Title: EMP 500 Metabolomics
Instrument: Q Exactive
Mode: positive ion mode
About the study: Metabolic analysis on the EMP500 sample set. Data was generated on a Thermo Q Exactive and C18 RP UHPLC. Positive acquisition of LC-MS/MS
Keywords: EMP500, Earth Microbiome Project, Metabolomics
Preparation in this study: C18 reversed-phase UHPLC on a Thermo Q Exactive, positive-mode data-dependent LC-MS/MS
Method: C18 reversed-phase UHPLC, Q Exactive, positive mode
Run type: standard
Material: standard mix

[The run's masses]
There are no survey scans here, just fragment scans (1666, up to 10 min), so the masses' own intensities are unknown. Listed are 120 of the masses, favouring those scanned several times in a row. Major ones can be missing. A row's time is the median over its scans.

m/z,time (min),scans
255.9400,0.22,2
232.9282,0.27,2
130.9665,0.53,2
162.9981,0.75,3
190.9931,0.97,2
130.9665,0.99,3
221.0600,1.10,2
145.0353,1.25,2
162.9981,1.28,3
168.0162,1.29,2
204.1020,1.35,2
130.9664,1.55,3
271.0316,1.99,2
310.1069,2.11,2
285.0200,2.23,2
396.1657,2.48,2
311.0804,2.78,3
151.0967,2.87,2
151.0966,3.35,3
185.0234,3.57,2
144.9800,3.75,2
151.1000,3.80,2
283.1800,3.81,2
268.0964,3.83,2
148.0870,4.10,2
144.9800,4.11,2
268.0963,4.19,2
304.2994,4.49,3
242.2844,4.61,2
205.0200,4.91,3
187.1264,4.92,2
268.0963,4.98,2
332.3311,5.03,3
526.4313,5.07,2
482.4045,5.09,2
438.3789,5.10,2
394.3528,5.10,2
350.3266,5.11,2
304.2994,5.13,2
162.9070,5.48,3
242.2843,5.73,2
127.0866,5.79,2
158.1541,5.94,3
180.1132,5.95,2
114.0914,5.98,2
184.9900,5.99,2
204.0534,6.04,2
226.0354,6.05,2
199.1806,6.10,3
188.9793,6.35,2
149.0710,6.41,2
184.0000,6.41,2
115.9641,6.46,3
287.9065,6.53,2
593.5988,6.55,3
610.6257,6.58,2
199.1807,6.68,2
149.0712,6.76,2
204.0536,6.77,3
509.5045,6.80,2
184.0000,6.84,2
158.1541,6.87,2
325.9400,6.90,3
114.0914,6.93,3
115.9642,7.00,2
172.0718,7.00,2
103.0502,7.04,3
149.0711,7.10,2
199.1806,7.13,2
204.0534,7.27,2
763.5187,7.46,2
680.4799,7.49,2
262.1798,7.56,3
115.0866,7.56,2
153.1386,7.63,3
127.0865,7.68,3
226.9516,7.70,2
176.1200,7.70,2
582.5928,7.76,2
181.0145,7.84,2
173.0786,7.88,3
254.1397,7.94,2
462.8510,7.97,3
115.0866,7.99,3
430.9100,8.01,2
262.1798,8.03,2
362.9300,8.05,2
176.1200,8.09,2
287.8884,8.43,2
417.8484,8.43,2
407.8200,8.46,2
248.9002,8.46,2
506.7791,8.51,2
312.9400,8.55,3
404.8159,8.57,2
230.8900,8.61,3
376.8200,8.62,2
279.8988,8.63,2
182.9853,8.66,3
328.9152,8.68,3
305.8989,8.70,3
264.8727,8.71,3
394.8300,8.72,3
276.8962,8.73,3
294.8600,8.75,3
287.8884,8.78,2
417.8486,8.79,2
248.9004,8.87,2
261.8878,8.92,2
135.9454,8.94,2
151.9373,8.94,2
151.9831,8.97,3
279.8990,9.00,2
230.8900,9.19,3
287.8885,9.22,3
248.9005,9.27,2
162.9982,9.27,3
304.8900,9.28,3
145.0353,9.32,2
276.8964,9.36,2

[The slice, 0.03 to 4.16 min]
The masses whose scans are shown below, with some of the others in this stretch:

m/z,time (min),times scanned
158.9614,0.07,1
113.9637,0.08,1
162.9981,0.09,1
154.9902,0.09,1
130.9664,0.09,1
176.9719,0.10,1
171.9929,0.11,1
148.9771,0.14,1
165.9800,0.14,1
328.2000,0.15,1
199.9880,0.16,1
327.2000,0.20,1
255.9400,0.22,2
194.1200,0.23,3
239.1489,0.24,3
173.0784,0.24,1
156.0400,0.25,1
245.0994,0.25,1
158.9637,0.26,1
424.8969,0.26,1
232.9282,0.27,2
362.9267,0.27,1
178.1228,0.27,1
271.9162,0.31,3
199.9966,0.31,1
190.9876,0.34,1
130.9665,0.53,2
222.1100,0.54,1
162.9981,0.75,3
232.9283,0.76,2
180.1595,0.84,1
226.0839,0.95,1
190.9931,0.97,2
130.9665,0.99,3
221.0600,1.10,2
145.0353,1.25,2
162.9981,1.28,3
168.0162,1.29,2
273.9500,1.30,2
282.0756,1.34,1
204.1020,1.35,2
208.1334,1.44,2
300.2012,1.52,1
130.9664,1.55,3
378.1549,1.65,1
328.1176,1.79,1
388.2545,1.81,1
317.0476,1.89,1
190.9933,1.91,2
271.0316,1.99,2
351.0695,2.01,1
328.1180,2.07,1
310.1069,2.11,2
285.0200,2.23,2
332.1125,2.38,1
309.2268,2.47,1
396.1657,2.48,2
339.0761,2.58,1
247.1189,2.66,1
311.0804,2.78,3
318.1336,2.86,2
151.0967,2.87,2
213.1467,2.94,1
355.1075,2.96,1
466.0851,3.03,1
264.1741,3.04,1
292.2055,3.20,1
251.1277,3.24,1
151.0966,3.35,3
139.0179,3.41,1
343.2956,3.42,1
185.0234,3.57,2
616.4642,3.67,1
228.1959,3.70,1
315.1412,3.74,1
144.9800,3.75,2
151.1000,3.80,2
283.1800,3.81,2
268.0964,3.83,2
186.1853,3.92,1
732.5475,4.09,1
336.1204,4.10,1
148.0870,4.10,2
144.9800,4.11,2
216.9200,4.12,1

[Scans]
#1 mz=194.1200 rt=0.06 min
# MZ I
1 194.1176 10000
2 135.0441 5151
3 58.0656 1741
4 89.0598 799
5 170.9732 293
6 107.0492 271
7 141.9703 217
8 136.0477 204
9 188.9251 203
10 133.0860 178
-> Likely formula C11H15NO2 ([M+H]+, ion C11H16NO2+). Estimated probability 0.84.
Chance of each structure for C11H15NO2 [M+H]+: 20% Butyl 4-aminobenzoate, CCCCOC(=O)c1ccc(N)cc1; 4% pentyl pyridine-4-carboxylate, CCCCCOC(=O)c1ccncc1; 76% not listed
Peak assignments: 58.0656 C3H8N+; 107.0492 C7H7O+ loss of C4H9NO; 135.0441 C8H7O2+ loss of C3H9N; 194.1176 precursor

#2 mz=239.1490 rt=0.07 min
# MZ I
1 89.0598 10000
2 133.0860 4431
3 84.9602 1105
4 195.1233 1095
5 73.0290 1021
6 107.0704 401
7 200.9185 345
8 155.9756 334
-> Likely pentaethylene glycol, OCCOCCOCCOCCOCCO (C10H22O6, [M+H]+). Estimated probability 0.86. Likely class: Organooxygen compounds.
Chance of each structure for C10H22O6 [M+H]+: 86% pentaethylene glycol, OCCOCCOCCOCCOCCO; 14% not listed
Peak assignments: 73.0290 C3H5O2+; 89.0598 C4H9O2+ (piece *CCOCCO); 107.0704 C4H11O3+ (piece *OCCOCCO); 133.0860 C6H13O3+ (piece *CCOCCOCCO); 195.1233 C8H19O5+ loss of C2H4O

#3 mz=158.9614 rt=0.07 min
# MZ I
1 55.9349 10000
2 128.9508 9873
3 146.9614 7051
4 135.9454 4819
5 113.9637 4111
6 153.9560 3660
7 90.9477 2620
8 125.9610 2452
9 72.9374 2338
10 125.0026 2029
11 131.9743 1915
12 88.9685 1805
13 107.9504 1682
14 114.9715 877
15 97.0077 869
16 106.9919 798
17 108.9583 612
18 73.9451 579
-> Likely salt cluster ion. Estimated probability 0.80.

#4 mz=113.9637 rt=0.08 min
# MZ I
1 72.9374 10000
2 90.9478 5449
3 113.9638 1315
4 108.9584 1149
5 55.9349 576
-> Reads as iron adduct ion (FeC2H4NO+). Estimated probability 0.97.

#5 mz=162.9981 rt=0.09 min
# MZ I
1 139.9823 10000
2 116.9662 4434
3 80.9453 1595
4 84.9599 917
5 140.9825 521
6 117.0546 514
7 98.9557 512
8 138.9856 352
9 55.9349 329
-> Likely inorganic or metal-containing ion. Estimated probability 0.80.

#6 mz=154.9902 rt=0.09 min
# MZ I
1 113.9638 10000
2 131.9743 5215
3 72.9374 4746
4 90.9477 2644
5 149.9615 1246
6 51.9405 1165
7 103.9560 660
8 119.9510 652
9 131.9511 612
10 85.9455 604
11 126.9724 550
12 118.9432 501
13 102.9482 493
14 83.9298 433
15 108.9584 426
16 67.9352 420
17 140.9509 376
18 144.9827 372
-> Likely inorganic or metal-containing ion. Estimated probability 0.80.

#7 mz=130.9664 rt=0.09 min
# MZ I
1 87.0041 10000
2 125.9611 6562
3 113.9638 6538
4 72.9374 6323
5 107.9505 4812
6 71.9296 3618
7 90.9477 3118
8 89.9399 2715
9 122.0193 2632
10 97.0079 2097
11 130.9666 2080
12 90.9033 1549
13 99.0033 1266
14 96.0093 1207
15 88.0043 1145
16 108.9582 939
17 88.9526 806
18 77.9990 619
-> Reads as iron adduct ion (FeC2H5NO2+). Estimated probability 0.97.

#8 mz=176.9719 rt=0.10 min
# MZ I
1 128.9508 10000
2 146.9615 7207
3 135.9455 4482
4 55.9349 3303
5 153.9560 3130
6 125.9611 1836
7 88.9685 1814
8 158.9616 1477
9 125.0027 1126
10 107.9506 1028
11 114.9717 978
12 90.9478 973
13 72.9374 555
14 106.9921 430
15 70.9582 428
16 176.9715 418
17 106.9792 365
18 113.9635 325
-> Likely inorganic or metal-containing ion. Estimated probability 0.80.

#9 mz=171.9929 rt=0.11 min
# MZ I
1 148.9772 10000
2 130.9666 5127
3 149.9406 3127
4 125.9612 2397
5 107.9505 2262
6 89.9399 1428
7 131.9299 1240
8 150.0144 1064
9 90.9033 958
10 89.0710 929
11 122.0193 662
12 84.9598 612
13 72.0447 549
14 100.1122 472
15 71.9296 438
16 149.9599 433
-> Likely inorganic or metal-containing ion. Estimated probability 0.80.

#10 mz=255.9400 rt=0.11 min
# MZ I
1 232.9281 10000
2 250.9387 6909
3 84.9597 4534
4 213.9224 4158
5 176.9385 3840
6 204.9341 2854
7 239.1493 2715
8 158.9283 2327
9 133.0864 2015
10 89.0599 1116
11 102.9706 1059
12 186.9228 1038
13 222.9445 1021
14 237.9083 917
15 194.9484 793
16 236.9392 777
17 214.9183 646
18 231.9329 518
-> Likely inorganic or metal-containing ion. Estimated probability 0.80.

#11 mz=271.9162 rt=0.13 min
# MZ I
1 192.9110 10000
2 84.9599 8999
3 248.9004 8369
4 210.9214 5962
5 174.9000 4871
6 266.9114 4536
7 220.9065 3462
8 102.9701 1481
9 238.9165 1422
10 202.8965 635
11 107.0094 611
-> Likely inorganic or metal-containing ion. Estimated probability 0.80.

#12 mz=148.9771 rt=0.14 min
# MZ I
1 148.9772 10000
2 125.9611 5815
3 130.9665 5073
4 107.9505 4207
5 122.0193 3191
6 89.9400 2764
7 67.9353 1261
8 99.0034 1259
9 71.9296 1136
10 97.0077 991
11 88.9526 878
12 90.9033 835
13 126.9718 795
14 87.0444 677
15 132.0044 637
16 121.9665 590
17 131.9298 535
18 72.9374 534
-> Likely inorganic or metal-containing ion. Estimated probability 0.80.

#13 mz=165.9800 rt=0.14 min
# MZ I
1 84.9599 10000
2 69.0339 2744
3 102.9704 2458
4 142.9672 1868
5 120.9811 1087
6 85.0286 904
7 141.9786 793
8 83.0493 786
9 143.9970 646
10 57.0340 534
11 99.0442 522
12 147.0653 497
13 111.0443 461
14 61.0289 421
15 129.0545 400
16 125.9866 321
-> Likely inorganic or metal-containing ion. Estimated probability 0.80.

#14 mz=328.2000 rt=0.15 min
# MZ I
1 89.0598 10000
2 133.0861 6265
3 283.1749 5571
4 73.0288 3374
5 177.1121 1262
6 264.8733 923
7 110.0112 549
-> Small ions: 89.0598 C4H9O2+, 73.0288 C3H5O2+. Possible markers: 89.0598 (polyethylene glycol unit). Formula: undetermined. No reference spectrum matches.

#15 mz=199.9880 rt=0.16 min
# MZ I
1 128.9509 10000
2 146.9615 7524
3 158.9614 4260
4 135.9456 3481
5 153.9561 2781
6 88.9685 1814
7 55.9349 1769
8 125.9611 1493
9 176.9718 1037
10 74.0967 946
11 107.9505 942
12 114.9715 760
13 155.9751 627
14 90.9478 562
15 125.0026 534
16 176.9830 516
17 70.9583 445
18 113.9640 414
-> Likely inorganic or metal-containing ion. Estimated probability 0.80.

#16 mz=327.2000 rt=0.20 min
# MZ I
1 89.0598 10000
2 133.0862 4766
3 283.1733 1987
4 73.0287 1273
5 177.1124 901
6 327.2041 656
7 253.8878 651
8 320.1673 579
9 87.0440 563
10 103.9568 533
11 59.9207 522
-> Likely heptaethylene glycol, OCCOCCOCCOCCOCCOCCOCCO (C14H30O8, [M+H]+). Estimated probability 0.74. Likely class: Organooxygen compounds.
Chance of each structure for C14H30O8 [M+H]+: 74% heptaethylene glycol, OCCOCCOCCOCCOCCOCCOCCO; 26% not listed
Peak assignments: 73.0287 C3H5O2+; 87.0440 C4H7O2+; 89.0598 C4H9O2+ (piece *CCOCCO); 133.0862 C6H13O3+ (piece *CCOCCOCCO); 177.1124 C8H17O4+ (piece *CCOCCOCCOCCO); 327.2041 precursor

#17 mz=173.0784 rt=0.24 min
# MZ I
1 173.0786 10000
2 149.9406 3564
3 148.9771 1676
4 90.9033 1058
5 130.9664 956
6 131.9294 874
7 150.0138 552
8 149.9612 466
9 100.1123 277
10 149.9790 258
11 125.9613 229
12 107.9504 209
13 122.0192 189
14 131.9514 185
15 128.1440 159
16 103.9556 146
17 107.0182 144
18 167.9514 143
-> Likely inorganic or metal-containing ion. Estimated probability 0.80.

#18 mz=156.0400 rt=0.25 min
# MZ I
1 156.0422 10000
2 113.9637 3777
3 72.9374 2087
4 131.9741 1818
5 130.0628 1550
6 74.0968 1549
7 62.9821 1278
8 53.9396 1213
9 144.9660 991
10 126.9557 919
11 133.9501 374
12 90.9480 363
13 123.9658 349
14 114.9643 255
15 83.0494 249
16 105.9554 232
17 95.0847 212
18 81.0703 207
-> Formula: undetermined. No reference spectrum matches.

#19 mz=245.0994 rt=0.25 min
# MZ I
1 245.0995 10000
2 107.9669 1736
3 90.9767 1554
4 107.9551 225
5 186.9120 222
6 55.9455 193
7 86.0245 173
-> The ion is C9H18NaO6+. This ion alone may not settle the call.

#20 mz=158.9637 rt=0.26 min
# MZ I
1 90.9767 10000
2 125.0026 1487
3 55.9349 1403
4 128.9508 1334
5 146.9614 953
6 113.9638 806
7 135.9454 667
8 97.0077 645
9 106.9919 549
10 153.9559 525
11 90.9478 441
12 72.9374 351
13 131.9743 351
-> Likely salt cluster ion. A better scan would help confirm this. Estimated probability 0.76.

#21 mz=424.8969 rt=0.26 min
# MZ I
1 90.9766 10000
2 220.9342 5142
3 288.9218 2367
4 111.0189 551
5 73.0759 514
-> Likely inorganic or metal-containing ion. A better scan would help confirm this. Estimated probability 0.76.

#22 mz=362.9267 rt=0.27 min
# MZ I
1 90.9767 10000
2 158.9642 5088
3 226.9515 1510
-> Likely salt cluster ion. Estimated probability 0.94.

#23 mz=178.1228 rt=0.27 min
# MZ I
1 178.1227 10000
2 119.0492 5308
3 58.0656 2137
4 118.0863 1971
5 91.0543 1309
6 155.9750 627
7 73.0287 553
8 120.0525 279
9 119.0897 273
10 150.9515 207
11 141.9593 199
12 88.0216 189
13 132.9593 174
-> Likely trimethyl(phenacyl)azanium, C[N+](C)(C)CC(=O)c1ccccc1 (C11H16NO, [M]+). A better scan would help confirm this. Estimated probability 0.70.
Chance of each structure for C11H16NO [M]+: 70% trimethyl(phenacyl)azanium, C[N+](C)(C)CC(=O)c1ccccc1; 30% not listed
Peak assignments: 58.0656 C3H8N+ dimethyliminium; 91.0543 C7H7+ loss of C4H9NO; 119.0492 C8H7O+ (piece *CC(=O)c1ccccc1); 178.1227 precursor

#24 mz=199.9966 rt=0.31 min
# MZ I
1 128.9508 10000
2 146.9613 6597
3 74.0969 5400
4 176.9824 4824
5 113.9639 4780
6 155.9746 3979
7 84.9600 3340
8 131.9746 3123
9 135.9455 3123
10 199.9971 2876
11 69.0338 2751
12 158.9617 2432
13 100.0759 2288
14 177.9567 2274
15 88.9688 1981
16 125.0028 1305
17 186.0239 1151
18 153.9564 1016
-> Likely inorganic or metal-containing ion. Estimated probability 0.80.

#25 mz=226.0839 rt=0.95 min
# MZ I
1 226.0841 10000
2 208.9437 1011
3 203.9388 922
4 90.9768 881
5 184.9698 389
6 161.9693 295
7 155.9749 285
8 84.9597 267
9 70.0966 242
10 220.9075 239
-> Best ion formula, uncertain: C12H13NNaO2+. This ion alone may not settle the call.

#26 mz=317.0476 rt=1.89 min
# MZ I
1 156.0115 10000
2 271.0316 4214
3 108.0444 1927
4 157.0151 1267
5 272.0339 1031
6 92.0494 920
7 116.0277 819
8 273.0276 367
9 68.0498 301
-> Small ions: 92.0494 C6H6N+. Ranked ion formulas (unconfirmed): C16H11ClFN2O2+, score 0.10. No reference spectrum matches.

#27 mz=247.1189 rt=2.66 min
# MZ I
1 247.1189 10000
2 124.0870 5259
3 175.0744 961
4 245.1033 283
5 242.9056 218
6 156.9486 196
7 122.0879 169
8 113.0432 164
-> Best ion formula, uncertain: C12H15N4O2+. Estimated probability 0.52.
Chance of each structure for C12H14N4O2 [M+H]+: 11% Cc1cc(C)nc(NC(=O)Cc2cc(C)on2)n1; 89% not listed
Peak assignments: 124.0870 C6H10N3+; 175.0744 C9H9N3O+•; 247.1189 precursor

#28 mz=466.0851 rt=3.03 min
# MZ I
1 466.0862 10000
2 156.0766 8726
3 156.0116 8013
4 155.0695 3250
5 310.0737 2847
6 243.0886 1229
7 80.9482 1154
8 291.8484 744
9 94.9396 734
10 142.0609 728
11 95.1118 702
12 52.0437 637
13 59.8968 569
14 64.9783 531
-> Likely COc1cc(NS(=O)(=O)c2ccc(NS(=O)(=O)c3ccc(N)cc3)cc2)nc(OC)n1 (C18H19N5O6S2, [M+H]+). Estimated probability 0.72. Likely class: Benzene and substituted derivatives.
Chance of each structure for C18H19N5O6S2 [M+H]+: 72% COc1cc(NS(=O)(=O)c2ccc(NS(=O)(=O)c3ccc(N)cc3)cc2)nc(OC)n1; 28% not listed
Peak assignments: 142.0609 C5H8N3O2+; 156.0116 C6H6NO2S+ (piece *S(=O)(=O)c1ccc(N)cc1); 156.0766 C6H10N3O2+ (piece *Nc1cc(OC)nc(OC)n1); 310.0737 C14H16NO5S+; 466.0862 precursor

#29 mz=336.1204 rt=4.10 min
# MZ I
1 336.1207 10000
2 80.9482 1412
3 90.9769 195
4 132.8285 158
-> The ion is C18H19NNaO4+. This ion alone may not settle the call.

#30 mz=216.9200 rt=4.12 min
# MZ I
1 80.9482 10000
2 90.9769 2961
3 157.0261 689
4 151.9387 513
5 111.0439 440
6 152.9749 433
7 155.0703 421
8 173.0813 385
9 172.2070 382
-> Likely inorganic or metal-containing ion. Estimated probability 0.80.

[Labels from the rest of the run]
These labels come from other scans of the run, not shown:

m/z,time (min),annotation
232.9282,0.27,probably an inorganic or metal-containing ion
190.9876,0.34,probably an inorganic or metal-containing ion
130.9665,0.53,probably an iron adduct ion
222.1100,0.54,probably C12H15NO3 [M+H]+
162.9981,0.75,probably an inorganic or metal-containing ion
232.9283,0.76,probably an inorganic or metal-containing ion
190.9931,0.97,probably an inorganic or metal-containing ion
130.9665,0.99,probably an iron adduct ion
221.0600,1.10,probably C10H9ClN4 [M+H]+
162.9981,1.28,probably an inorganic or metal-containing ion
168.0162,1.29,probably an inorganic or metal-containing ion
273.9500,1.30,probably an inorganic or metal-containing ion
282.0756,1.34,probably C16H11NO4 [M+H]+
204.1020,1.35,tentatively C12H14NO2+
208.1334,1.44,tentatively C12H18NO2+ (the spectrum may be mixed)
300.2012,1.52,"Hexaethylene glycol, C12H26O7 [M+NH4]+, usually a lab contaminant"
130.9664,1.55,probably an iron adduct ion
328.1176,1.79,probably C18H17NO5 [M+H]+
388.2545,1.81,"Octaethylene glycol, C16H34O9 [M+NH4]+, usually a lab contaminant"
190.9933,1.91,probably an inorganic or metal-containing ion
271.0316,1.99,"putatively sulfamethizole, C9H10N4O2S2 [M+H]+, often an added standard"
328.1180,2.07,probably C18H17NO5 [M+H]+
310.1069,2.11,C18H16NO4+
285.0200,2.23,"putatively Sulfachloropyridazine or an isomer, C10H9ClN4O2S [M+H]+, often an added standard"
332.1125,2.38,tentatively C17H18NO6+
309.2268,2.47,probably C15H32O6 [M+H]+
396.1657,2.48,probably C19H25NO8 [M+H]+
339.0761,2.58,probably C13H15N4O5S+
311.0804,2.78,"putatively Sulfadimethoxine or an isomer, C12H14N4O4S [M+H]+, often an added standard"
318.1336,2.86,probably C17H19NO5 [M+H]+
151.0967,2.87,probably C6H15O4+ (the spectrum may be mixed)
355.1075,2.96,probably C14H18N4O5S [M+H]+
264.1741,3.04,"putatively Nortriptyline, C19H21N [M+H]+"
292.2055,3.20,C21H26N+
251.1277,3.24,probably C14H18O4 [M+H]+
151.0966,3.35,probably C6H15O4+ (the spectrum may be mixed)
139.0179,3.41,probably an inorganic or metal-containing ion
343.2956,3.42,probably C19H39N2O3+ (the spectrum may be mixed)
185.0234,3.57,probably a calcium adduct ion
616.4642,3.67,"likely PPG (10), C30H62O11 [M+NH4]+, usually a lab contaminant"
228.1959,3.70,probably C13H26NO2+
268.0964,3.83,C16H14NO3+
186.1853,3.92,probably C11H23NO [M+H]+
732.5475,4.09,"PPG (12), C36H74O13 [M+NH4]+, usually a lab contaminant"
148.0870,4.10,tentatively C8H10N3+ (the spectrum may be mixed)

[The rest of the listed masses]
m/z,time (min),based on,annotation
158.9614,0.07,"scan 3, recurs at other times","probably a salt cluster ion (perhaps background, or a peak's tail)"
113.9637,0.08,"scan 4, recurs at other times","probably an iron adduct ion (perhaps background, or a peak's tail)"
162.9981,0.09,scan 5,probably an inorganic or metal-containing ion
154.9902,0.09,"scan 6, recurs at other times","probably an inorganic or metal-containing ion (perhaps background, or a peak's tail)"
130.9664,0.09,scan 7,probably an iron adduct ion
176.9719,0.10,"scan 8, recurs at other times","probably an inorganic or metal-containing ion (perhaps background, or a peak's tail)"
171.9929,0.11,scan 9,probably an inorganic or metal-containing ion
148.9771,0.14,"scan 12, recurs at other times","probably an inorganic or metal-containing ion (perhaps background, or a peak's tail)"
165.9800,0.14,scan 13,probably an inorganic or metal-containing ion
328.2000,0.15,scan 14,unassigned
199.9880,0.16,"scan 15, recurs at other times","probably an inorganic or metal-containing ion (perhaps background, or a peak's tail)"
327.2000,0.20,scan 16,"likely heptaethylene glycol, C14H30O8 [M+H]+, usually a lab contaminant"
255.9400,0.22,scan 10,probably an inorganic or metal-containing ion
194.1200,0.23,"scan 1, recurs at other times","probably C11H15NO2 [M+H]+ (perhaps background, or a peak's tail)"
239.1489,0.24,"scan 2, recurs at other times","likely pentaethylene glycol, C10H22O6 [M+H]+, usually a lab contaminant (perhaps background, or a peak's tail)"
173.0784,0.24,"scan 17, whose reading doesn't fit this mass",unassigned
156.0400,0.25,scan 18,unassigned
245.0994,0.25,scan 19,probably C9H18NaO6+
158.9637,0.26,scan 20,probably a salt cluster ion
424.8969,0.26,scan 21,probably an inorganic or metal-containing ion
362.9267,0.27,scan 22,probably a salt cluster ion
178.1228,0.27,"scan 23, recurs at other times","likely trimethyl(phenacyl)azanium, C11H16NO [M]+ (perhaps background, or a peak's tail)"
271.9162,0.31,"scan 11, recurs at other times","probably an inorganic or metal-containing ion (perhaps background, or a peak's tail)"
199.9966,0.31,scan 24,probably an inorganic or metal-containing ion
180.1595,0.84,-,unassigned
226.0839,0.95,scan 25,tentatively C12H13NNaO2+
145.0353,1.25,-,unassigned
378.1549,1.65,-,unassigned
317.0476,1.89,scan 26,unassigned
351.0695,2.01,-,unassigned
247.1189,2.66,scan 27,tentatively C12H15N4O2+
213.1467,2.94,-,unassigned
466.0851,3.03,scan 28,"likely COc1cc(NS(=O)(=O)c2ccc(NS(=O)(=O)c3ccc(N)cc3)cc2)nc(OC)n1, C18H19N5O6S2 [M+H]+, often an added standard"
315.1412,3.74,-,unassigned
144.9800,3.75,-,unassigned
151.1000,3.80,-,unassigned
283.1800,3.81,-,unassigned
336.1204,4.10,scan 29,probably C18H19NNaO4+
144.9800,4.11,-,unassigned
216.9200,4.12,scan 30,probably an inorganic or metal-containing ion